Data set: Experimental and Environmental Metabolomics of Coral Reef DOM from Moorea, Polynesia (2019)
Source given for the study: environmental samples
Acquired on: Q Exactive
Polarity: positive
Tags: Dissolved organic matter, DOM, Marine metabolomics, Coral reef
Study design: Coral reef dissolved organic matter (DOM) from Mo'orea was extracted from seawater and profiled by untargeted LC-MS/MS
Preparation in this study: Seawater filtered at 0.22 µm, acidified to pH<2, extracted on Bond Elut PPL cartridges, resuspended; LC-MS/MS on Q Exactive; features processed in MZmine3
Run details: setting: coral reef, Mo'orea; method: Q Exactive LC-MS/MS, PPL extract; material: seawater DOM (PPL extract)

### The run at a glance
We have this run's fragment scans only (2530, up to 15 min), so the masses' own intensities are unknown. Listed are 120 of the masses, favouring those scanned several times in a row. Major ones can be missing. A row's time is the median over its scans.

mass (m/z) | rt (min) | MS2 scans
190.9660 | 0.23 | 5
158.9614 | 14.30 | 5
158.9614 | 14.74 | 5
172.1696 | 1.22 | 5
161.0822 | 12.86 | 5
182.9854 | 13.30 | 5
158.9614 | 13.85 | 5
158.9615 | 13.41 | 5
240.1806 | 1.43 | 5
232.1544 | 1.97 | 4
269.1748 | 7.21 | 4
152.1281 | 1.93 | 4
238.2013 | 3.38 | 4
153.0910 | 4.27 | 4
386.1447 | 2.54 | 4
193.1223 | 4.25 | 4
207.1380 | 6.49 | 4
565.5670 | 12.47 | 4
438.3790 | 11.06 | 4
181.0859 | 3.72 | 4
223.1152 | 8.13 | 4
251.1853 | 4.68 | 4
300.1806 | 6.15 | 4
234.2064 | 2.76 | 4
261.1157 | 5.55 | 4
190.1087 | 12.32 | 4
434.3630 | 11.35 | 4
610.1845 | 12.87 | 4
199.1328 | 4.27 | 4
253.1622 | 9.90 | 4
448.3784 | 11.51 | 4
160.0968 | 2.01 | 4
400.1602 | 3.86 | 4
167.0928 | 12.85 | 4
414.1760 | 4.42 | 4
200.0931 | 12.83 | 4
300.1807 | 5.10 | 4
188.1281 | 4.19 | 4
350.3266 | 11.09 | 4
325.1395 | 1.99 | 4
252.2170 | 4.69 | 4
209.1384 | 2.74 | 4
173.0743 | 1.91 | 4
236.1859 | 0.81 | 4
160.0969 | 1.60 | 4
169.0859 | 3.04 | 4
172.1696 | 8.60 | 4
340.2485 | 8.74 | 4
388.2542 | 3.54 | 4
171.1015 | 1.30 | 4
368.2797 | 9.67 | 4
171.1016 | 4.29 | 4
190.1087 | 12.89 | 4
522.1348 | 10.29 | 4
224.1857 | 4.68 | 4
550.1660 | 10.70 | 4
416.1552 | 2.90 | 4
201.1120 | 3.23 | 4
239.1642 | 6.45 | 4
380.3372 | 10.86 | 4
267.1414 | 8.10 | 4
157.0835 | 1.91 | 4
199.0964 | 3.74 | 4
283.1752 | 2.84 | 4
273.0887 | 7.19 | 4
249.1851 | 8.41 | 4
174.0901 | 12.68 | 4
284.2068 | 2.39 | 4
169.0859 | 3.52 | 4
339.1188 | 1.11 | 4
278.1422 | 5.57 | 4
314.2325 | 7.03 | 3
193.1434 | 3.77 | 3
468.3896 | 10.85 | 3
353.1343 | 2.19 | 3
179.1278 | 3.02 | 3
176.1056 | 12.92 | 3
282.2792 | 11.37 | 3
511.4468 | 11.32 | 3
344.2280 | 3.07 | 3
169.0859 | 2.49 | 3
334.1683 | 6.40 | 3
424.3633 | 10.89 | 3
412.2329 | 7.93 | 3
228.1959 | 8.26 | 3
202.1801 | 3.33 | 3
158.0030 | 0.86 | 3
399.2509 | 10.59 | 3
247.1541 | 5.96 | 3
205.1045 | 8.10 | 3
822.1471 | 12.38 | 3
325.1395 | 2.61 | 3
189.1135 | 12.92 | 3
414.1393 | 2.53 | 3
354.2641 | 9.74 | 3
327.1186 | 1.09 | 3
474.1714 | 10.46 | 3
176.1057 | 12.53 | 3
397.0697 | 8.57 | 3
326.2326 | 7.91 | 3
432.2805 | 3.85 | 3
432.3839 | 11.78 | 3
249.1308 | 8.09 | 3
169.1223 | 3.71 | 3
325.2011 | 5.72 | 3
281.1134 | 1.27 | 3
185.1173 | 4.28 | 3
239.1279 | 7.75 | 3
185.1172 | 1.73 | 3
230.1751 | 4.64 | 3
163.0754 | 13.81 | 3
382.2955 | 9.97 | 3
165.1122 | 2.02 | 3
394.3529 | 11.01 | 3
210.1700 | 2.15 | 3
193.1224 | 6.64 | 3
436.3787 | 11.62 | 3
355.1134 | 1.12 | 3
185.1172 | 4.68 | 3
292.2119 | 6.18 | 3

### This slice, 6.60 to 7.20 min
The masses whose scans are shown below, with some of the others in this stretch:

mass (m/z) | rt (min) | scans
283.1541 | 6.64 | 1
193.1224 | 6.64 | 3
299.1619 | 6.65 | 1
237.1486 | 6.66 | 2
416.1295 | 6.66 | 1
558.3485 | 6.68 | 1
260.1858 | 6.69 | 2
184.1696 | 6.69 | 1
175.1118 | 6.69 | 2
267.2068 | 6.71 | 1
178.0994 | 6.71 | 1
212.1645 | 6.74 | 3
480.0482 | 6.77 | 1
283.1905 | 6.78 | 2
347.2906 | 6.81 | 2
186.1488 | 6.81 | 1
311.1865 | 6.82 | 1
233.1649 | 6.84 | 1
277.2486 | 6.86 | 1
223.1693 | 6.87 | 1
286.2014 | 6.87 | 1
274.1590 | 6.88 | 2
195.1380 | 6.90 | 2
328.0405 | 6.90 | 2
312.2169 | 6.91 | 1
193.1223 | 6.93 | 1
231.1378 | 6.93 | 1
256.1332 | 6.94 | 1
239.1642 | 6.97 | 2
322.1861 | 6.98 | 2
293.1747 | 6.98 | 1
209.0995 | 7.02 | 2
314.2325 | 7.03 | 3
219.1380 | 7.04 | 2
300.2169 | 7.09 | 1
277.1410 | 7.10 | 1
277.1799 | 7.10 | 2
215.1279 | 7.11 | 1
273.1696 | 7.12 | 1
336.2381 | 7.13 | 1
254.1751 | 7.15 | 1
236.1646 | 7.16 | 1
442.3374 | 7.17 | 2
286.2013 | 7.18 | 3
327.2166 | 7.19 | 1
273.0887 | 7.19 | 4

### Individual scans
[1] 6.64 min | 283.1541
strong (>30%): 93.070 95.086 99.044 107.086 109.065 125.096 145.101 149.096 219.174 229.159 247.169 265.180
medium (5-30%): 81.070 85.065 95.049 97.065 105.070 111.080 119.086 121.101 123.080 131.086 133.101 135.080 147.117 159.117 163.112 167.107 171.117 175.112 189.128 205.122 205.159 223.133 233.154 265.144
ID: Ion C15H23O5+, likely [M+H]+ of C15H22O5; structure open.
Peak assignments:
265.144 C15H21O4+ (H2O lost)
223.133 C13H19O3+ (C2H4O2 lost)
205.159 C14H21O+ (CH2O4 lost)
205.122 C13H17O2+ (C2H6O3 lost)
189.128 C13H17O+ (C2H6O4 lost)
175.112 C12H15O+ (C3H8O4 lost)
171.117 C13H15+
167.107 C10H15O2+ (C5H8O3 lost)
163.112 C11H15O+ (C4H8O4 lost)
159.117 C12H15+ (C3H8O5 lost)
149.096 C10H13O+ (C5H10O4 lost)
147.117 C11H15+ (C4H8O5 lost)
145.101 C11H13+ (C4H10O5 lost)
135.080 C9H11O+ (C6H12O4 lost)
133.101 C10H13+ (C5H10O5 lost)
131.086 C10H11+ (C5H12O5 lost)
125.096 C8H13O+ (C7H10O4 lost)
123.080 C8H11O+ (C7H12O4 lost)
119.086 C9H11+ (C6H12O5 lost)
111.080 C7H11O+ (C8H12O4 lost)
109.065 C7H9O+ (C8H14O4 lost)
107.086 C8H11+ (C7H12O5 lost)
105.070 C8H9+ (C7H14O5 lost)
99.044 C5H7O2+ (C10H16O3 lost)
97.065 C6H9O+ (C9H14O4 lost)
95.086 C7H11+ (C8H12O5 lost)
95.049 C6H7O+ (C9H16O4 lost)
93.070 C7H9+ (C8H14O5 lost)
85.065 C5H9O+ (C10H14O4 lost)
81.070 C6H9+

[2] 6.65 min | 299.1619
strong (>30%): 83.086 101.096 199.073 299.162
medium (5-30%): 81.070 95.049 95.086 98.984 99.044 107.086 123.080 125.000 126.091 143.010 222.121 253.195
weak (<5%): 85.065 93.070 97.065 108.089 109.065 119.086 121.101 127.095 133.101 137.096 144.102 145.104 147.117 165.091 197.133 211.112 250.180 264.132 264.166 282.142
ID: [M+H]+ of C12H27O6P; best candidate, uncertain: Bis(2-butoxyethyl) hydrogen phosphate, CCCCOCCOP(=O)(O)OCCOCCCC. Class: Organic phosphoric acids and derivatives.
Structure candidates for C12H27O6P [M+H]+, most likely first:
Bis(2-butoxyethyl) hydrogen phosphate, CCCCOCCOP(=O)(O)OCCOCCCC, p=0.58
something else, p=0.42
Peak assignments:
299.162 C12H28O6P+ (precursor)
199.073 C6H16O5P+ (C6H12O lost)
143.010 C2H8O5P+ (C10H20O lost)
125.000 C2H6O4P+ (C10H22O2 lost)
123.080 C8H11O+
119.086 C9H11+
109.065 C7H9O+
107.086 C8H11+
101.096 C6H13O+ (C6H15O5P lost)
99.044 C5H7O2+
98.984 H4O4P+
97.065 C6H9O+
95.086 C7H11+
95.049 C6H7O+
93.070 C7H9+
83.086 C6H11+
81.070 C6H9+

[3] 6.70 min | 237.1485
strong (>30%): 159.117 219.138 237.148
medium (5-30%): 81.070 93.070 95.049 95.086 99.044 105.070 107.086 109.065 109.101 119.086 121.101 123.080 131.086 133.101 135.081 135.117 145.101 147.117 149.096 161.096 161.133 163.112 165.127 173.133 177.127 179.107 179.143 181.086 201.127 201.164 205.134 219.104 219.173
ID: Ion C14H21O3+, likely [M+H]+ of C14H20O3; structure open.
Peak assignments:
237.148 C14H21O3+ (precursor)
219.138 C14H19O2+ (H2O lost)
201.127 C14H17O+ (2 H2O lost)
181.086 C10H13O3+ (C4H8 lost)
179.143 C12H19O+ (C2H2O2 lost)
179.107 C11H15O2+ (C3H6O lost)
177.127 C12H17O+ (C2H4O2 lost)
173.133 C13H17+ (CH2O2 + H2O lost)
165.127 C11H17O+ (C3H4O2 lost)
163.112 C11H15O+ (C3H6O2 lost)
161.133 C12H17+ (C2H4O3 lost)
161.096 C11H13O+ (C3H8O2 lost)
159.117 C12H15+ (C2H6O3 lost)
149.096 C10H13O+ (C4H8O2 lost)
147.117 C11H15+ (C3H6O3 lost)
145.101 C11H13+ (C3H8O3 lost)
135.117 C10H15+ (C4H6O3 lost)
135.081 C9H11O+ (C5H10O2 lost)
133.101 C10H13+ (C4H8O3 lost)
131.086 C10H11+ (C4H10O3 lost)
123.080 C8H11O+ (C6H10O2 lost)
119.086 C9H11+ (C5H10O3 lost)
109.101 C8H13+ (C6H8O3 lost)
109.065 C7H9O+ (C7H12O2 lost)
107.086 C8H11+ (C6H10O3 lost)
105.070 C8H9+ (C6H12O3 lost)
99.044 C5H7O2+ (C9H14O lost)
95.086 C7H11+ (C7H10O3 lost)
95.049 C6H7O+ (C8H14O2 lost)
93.070 C7H9+ (C7H12O3 lost)
81.070 C6H9+ (C8H12O3 lost)

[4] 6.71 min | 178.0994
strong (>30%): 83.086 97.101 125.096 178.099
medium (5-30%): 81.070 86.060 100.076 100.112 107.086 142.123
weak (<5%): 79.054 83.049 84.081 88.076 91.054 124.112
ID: [M+H]+ of C8H16ClNO; best candidate, uncertain: 8-chlorooctanamide, NC(=O)CCCCCCCCl. Class: Fatty Acyls.
Structure candidates for C8H16ClNO [M+H]+, most likely first:
8-chlorooctanamide, NC(=O)CCCCCCCCl, p=0.64
something else, p=0.36
Peak assignments:
178.099 C8H17ClNO+ (precursor)
142.123 C8H16NO+ (HCl lost)
100.112 C6H14N+ (C2H3ClO lost)
100.076 C5H10NO+ (C3H7Cl lost)
97.101 C7H13+ (CH4ClNO lost)
86.060 C4H8NO+ (C4H9Cl lost)
83.086 C6H11+ (C2H6ClNO lost)
81.070 C6H9+
79.054 C6H7+

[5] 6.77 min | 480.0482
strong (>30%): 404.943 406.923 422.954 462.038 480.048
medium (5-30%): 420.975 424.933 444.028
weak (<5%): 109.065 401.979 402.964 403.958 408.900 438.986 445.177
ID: Mass differences fit H2O to 462.038, C3H9N to 420.975.

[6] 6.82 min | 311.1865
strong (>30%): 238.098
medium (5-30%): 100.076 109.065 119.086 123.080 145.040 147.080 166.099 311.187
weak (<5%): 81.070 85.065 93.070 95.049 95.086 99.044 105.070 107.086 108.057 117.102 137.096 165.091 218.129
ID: Best ion formula, uncertain: C17H27O5+. This scan alone may not settle the call. Some main peaks are unassigned, so the spectrum may be mixed.

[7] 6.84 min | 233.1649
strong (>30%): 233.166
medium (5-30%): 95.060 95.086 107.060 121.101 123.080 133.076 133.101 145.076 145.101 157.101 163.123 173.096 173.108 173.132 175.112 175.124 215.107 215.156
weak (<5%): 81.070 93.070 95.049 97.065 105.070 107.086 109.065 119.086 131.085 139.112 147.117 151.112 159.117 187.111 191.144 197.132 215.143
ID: Best ion formula, uncertain: C14H21N2O+.
Peak assignments:
233.166 C14H21N2O+ (precursor)
191.144 C13H19O+ (CH2N2 lost)
175.124 C11H15N2+ (C3H6O lost)
175.112 C12H15O+ (C2H6N2 lost)
173.132 C13H17+ (CH4N2O lost)
173.108 C11H13N2+ (C3H8O lost)
173.096 C12H13O+ (C2H8N2 lost)
163.123 C10H15N2+ (C4H6O lost)
159.117 C12H15+ (C2H6N2O lost)
157.101 C12H13+ (C2H8N2O lost)
151.112 C10H15O+ (C4H6N2 lost)
147.117 C11H15+ (C3H6N2O lost)
145.101 C11H13+ (C3H8N2O lost)
145.076 C9H9N2+ (C5H12O lost)
139.112 C9H15O+ (C5H6N2 lost)
133.101 C10H13+ (C4H8N2O lost)
133.076 C8H9N2+ (C6H12O lost)
131.085 C10H11+ (C4H10N2O lost)
123.080 C8H11O+ (C6H10N2 lost)
119.086 C9H11+ (C5H10N2O lost)
107.086 C8H11+ (C6H10N2O lost)
107.060 C6H7N2+ (C8H14O lost)
105.070 C8H9+ (C6H12N2O lost)
97.065 C6H9O+ (C8H12N2 lost)
95.086 C7H11+ (C7H10N2O lost)
95.060 C5H7N2+ (C9H14O lost)
95.049 C6H7O+ (C8H14N2 lost)
93.070 C7H9+ (C7H12N2O lost)
81.070 C6H9+ (C8H12N2O lost)

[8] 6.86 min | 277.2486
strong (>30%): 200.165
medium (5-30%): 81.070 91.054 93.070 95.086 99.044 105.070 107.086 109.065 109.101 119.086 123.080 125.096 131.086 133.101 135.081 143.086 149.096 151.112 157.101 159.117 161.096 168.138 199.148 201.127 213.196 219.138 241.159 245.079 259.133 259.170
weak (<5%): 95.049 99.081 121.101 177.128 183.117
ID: Candidate ion formulas, none certain: C14H33N2O3+ 0.19.

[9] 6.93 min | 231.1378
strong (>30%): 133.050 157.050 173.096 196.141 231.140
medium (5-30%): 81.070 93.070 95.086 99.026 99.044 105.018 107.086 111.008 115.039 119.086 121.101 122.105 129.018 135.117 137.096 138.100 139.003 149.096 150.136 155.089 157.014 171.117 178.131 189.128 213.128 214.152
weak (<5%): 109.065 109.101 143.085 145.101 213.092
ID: Mass differences fit H2O to 213.128. Small ions: 171.117 C13H15+, 149.096 C10H13O+, 137.096 C9H13O+, 135.117 C10H15+, 119.086 C9H11+, 107.086 C8H11+, 99.044 C5H7O2+, 95.086 C7H11+, 93.070 C7H9+, 81.070 C6H9+.

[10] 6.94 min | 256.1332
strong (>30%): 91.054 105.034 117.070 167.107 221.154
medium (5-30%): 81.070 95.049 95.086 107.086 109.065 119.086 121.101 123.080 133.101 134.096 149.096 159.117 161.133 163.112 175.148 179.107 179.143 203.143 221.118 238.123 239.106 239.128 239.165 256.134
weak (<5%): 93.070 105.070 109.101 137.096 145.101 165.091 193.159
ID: [M+H]+ of C16H17NO2; probably N-Benzoyl-L-phenylalaninol, O=C(NC(CO)Cc1ccccc1)c1ccccc1 or a near isomer. Class: Benzene and substituted derivatives.
Structure candidates for C16H17NO2 [M+H]+, most likely first:
N-Benzoyl-L-phenylalaninol, O=C(NC(CO)Cc1ccccc1)c1ccccc1, p=0.22
something else, p=0.78
Peak assignments:
256.134 C16H18NO2+ (precursor)
239.106 C16H15O2+ (NH3 lost)
238.123 C16H16NO+ (H2O lost)
179.107 C11H15O2+ (C5H3N lost)
167.107 C10H15O2+ (C6H3N lost)
165.091 C10H13O2+ (C6H5N lost)
163.112 C11H15O+ (C5H3NO lost)
159.117 C12H15+ (C4H3NO2 lost)
149.096 C10H13O+ (C6H5NO lost)
145.101 C11H13+ (C5H5NO2 lost)
137.096 C9H13O+ (C7H5NO lost)
134.096 C9H12N+ (C7H6O2 lost)
133.101 C10H13+ (C6H5NO2 lost)
123.080 C8H11O+ (C8H7NO lost)
119.086 C9H11+ (C7H7NO2 lost)
117.070 C9H9+ (C7H9NO2 lost)
109.101 C8H13+ (C8H5NO2 lost)
109.065 C7H9O+ (C9H9NO lost)
107.086 C8H11+ (C8H7NO2 lost)
105.070 C8H9+ (C8H9NO2 lost)
105.034 C7H5O+ (C9H13NO lost)
95.086 C7H11+ (C9H7NO2 lost)
95.049 C6H7O+ (C10H11NO lost)
93.070 C7H9+ (C9H9NO2 lost)
91.054 C7H7+ (C9H11NO2 lost)
81.070 C6H9+ (C10H9NO2 lost)

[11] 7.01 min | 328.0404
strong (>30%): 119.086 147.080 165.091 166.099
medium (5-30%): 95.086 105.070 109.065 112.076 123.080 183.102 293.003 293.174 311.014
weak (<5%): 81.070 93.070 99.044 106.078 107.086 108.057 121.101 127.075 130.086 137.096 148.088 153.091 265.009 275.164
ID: Candidate ion formulas, none certain: C14H15ClNO4S+ 0.37. Mass differences fit H2O + NH3 to 293.003. Small ions: 123.080 C8H11O+, 119.086 C9H11+, 112.076 C6H10NO+, 109.065 C7H9O+, 105.070 C8H9+, 95.086 C7H11+.

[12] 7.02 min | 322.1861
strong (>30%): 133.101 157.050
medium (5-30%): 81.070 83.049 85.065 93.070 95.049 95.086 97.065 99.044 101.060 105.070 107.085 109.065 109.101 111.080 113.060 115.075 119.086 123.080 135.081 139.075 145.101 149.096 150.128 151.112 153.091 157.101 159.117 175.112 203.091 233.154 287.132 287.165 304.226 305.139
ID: Ion formula C14H28NO7+; adduct and structure open. This scan alone may not settle the call.
Peak assignments:
203.091 C9H15O5+ (C5H13NO2 lost)
175.112 C12H15O+
159.117 C12H15+
157.101 C12H13+
157.050 C7H9O4+
153.091 C9H13O2+
151.112 C10H15O+
150.128 C10H16N+
149.096 C10H13O+
145.101 C11H13+
139.075 C8H11O2+
135.081 C9H11O+
133.101 C10H13+
123.080 C8H11O+
119.086 C9H11+
115.075 C6H11O2+
113.060 C6H9O2+
111.080 C7H11O+
109.101 C8H13+
109.065 C7H9O+
107.085 C8H11+
105.070 C8H9+
101.060 C5H9O2+
99.044 C5H7O2+
97.065 C6H9O+
95.086 C7H11+
95.049 C6H7O+
93.070 C7H9+
85.065 C5H9O+
83.049 C5H7O+
81.070 C6H9+

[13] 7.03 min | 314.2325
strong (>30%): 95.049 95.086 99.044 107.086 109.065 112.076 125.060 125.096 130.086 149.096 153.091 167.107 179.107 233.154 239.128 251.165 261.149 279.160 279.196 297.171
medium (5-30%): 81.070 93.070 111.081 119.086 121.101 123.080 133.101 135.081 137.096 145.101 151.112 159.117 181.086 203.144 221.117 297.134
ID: Best ion formula, uncertain: C17H32NO4+.
Peak assignments:
279.196 C17H27O3+ (H2O + NH3 lost)
251.165 C15H23O3+
233.154 C15H21O2+
203.144 C14H19O+
167.107 C10H15O2+ (C7H17NO2 lost)
159.117 C12H15+
153.091 C9H13O2+ (C8H19NO2 lost)
151.112 C10H15O+ (C7H17NO3 lost)
149.096 C10H13O+
145.101 C11H13+
137.096 C9H13O+ (C8H19NO3 lost)
135.081 C9H11O+
133.101 C10H13+
125.096 C8H13O+ (C9H19NO3 lost)
125.060 C7H9O2+ (C10H23NO2 lost)
123.080 C8H11O+ (C9H21NO3 lost)
119.086 C9H11+
111.081 C7H11O+
109.065 C7H9O+
107.086 C8H11+
99.044 C5H7O2+
95.086 C7H11+
95.049 C6H7O+
93.070 C7H9+
81.070 C6H9+

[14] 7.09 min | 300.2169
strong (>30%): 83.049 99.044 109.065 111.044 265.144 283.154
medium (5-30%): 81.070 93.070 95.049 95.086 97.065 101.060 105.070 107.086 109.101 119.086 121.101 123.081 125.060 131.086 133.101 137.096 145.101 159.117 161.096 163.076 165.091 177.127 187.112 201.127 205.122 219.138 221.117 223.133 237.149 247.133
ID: Best ion formula, uncertain: C16H30NO4+. This scan alone may not settle the call.
Peak assignments:
237.149 C14H21O3+
223.133 C13H19O3+
219.138 C14H19O2+
205.122 C13H17O2+
201.127 C14H17O+
187.112 C13H15O+
165.091 C10H13O2+
163.076 C10H11O2+
161.096 C11H13O+
159.117 C12H15+
145.101 C11H13+
137.096 C9H13O+ (C7H17NO3 lost)
133.101 C10H13+
131.086 C10H11+
125.060 C7H9O2+ (C9H21NO2 lost)
123.081 C8H11O+ (C8H19NO3 lost)
119.086 C9H11+
111.044 C6H7O2+ (C10H23NO2 lost)
109.101 C8H13+ (C8H17NO4 lost)
109.065 C7H9O+ (C9H21NO3 lost)
107.086 C8H11+ (C8H19NO4 lost)
105.070 C8H9+
101.060 C5H9O2+ (C11H21NO2 lost)
99.044 C5H7O2+
97.065 C6H9O+
95.086 C7H11+
95.049 C6H7O+
93.070 C7H9+
83.049 C5H7O+
81.070 C6H9+

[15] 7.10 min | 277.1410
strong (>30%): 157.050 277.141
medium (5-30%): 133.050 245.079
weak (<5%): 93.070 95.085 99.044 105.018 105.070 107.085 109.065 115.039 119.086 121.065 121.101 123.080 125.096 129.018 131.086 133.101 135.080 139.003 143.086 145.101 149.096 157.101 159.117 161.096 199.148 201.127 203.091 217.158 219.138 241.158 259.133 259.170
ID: Ion C14H22NaO4+, likely [M+Na]+ of C14H22O4; structure open.
Peak assignments:
277.141 C14H22NaO4+ (precursor)
201.127 C14H17O+
161.096 C11H13O+
159.117 C12H15+
157.050 C7H9O4+ (C7H13Na lost)
149.096 C10H13O+ (C4H9NaO3 lost)
135.080 C9H11O+ (C5H11NaO3 lost)
133.050 C5H9O4+ (C9H13Na lost)
129.018 C5H5O4+ (C9H17Na lost)
123.080 C8H11O+ (C6H11NaO3 lost)
119.086 C9H11+ (C5H11NaO4 lost)
107.085 C8H11+ (C6H11NaO4 lost)
105.018 C3H5O4+ (C11H17Na lost)
93.070 C7H9+ (C7H13NaO4 lost)

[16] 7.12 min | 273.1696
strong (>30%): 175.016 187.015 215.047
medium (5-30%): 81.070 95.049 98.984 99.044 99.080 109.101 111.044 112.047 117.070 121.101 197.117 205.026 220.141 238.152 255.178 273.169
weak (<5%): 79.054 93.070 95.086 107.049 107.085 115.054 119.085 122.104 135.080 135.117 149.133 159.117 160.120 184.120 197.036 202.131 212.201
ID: Ion formula C14H25O5+; adduct and structure open. This ion alone may not settle the call. Some main peaks are unassigned, so the spectrum may be mixed.

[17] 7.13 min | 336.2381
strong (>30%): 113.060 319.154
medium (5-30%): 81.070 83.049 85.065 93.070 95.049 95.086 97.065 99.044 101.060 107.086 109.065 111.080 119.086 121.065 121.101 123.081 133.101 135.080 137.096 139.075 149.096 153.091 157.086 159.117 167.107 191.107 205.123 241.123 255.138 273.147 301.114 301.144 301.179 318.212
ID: Ion C16H34NO6+, likely [M+NH4]+ of C16H30O6; structure open. This scan alone may not settle the call.
Peak assignments:
205.123 C13H17O2+
167.107 C10H15O2+
159.117 C12H15+
157.086 C8H13O3+
153.091 C9H13O2+
149.096 C10H13O+
139.075 C8H11O2+
137.096 C9H13O+
135.080 C9H11O+
133.101 C10H13+
123.081 C8H11O+
121.065 C8H9O+
119.086 C9H11+
113.060 C6H9O2+
111.080 C7H11O+
109.065 C7H9O+
107.086 C8H11+
101.060 C5H9O2+
99.044 C5H7O2+
97.065 C6H9O+
95.086 C7H11+
95.049 C6H7O+
93.070 C7H9+
85.065 C5H9O+
83.049 C5H7O+
81.070 C6H9+

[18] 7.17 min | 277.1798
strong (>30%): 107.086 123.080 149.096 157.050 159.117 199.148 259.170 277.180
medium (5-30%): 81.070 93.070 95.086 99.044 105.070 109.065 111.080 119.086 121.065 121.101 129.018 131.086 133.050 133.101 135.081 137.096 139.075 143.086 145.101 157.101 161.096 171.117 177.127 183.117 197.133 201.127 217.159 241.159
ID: Ion formula C17H25O3+; adduct and structure open.
Peak assignments:
277.180 C17H25O3+ (precursor)
259.170 C17H23O2+ (H2O lost)
241.159 C17H21O+ (2 H2O lost)
217.159 C15H21O+ (C2H4O2 lost)
201.127 C14H17O+ (C3H8O2 lost)
199.148 C15H19+ (C2H6O3 lost)
197.133 C15H17+
183.117 C14H15+
177.127 C12H17O+ (C5H8O2 lost)
171.117 C13H15+ (C4H10O3 lost)
161.096 C11H13O+ (C6H12O2 lost)
159.117 C12H15+ (C5H10O3 lost)
157.101 C12H13+ (C5H12O3 lost)
149.096 C10H13O+ (C7H12O2 lost)
145.101 C11H13+ (C6H12O3 lost)
143.086 C11H11+ (C6H14O3 lost)
139.075 C8H11O2+ (C9H14O lost)
137.096 C9H13O+ (C8H12O2 lost)
135.081 C9H11O+ (C8H14O2 lost)
133.101 C10H13+ (C7H12O3 lost)
131.086 C10H11+ (C7H14O3 lost)
123.080 C8H11O+ (C9H14O2 lost)
121.065 C8H9O+ (C9H16O2 lost)
119.086 C9H11+ (C8H14O3 lost)
111.080 C7H11O+ (C10H14O2 lost)
109.065 C7H9O+ (C10H16O2 lost)
107.086 C8H11+ (C9H14O3 lost)
105.070 C8H9+ (C9H16O3 lost)
99.044 C5H7O2+ (C12H18O lost)
95.086 C7H11+ (C10H14O3 lost)
93.070 C7H9+ (C10H16O3 lost)
81.070 C6H9+ (C11H16O3 lost)

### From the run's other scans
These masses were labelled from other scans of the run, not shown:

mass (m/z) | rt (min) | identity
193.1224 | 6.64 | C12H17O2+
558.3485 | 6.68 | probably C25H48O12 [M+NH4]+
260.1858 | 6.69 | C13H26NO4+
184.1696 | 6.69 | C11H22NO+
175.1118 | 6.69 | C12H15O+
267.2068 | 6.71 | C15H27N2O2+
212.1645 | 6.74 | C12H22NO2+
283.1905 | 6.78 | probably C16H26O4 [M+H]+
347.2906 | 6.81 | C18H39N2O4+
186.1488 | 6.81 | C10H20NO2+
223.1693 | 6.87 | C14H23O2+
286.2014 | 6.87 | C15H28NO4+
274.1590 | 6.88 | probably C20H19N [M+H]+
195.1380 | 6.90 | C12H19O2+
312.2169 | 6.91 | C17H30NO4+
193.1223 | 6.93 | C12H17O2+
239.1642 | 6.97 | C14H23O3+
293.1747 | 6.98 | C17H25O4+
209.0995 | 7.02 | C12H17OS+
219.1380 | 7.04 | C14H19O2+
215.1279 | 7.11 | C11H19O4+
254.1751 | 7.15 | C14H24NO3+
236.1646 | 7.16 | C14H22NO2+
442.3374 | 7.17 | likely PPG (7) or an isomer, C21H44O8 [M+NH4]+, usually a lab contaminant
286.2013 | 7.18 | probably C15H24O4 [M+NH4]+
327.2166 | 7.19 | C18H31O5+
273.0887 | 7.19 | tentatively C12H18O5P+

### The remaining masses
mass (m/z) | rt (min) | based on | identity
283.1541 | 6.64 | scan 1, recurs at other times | probably C15H22O5 [M+H]+ (perhaps background, or a peak's tail)
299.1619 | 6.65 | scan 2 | tentatively Bis(2-butoxyethyl) hydrogen phosphate, C12H27O6P [M+H]+, usually a lab contaminant
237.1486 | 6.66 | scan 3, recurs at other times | probably C14H20O3 [M+H]+ (perhaps background, or a peak's tail)
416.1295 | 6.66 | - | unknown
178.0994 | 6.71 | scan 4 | tentatively 8-chlorooctanamide, C8H16ClNO [M+H]+
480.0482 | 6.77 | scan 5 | unknown
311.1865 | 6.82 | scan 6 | tentatively C17H27O5+ (the spectrum may be mixed)
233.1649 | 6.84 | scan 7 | tentatively C14H21N2O+
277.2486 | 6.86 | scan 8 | unknown
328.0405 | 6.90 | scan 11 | unknown
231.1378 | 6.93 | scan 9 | unknown
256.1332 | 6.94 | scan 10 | likely N-Benzoyl-L-phenylalaninol or an isomer, C16H17NO2 [M+H]+
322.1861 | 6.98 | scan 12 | probably C14H28NO7+
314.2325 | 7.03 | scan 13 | tentatively C17H32NO4+
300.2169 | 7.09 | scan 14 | tentatively C16H30NO4+
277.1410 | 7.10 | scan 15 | probably C14H22O4 [M+Na]+
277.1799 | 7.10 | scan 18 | C17H25O3+
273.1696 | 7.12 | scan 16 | probably C14H25O5+ (the spectrum may be mixed)
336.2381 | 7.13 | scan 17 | probably C16H30O6 [M+NH4]+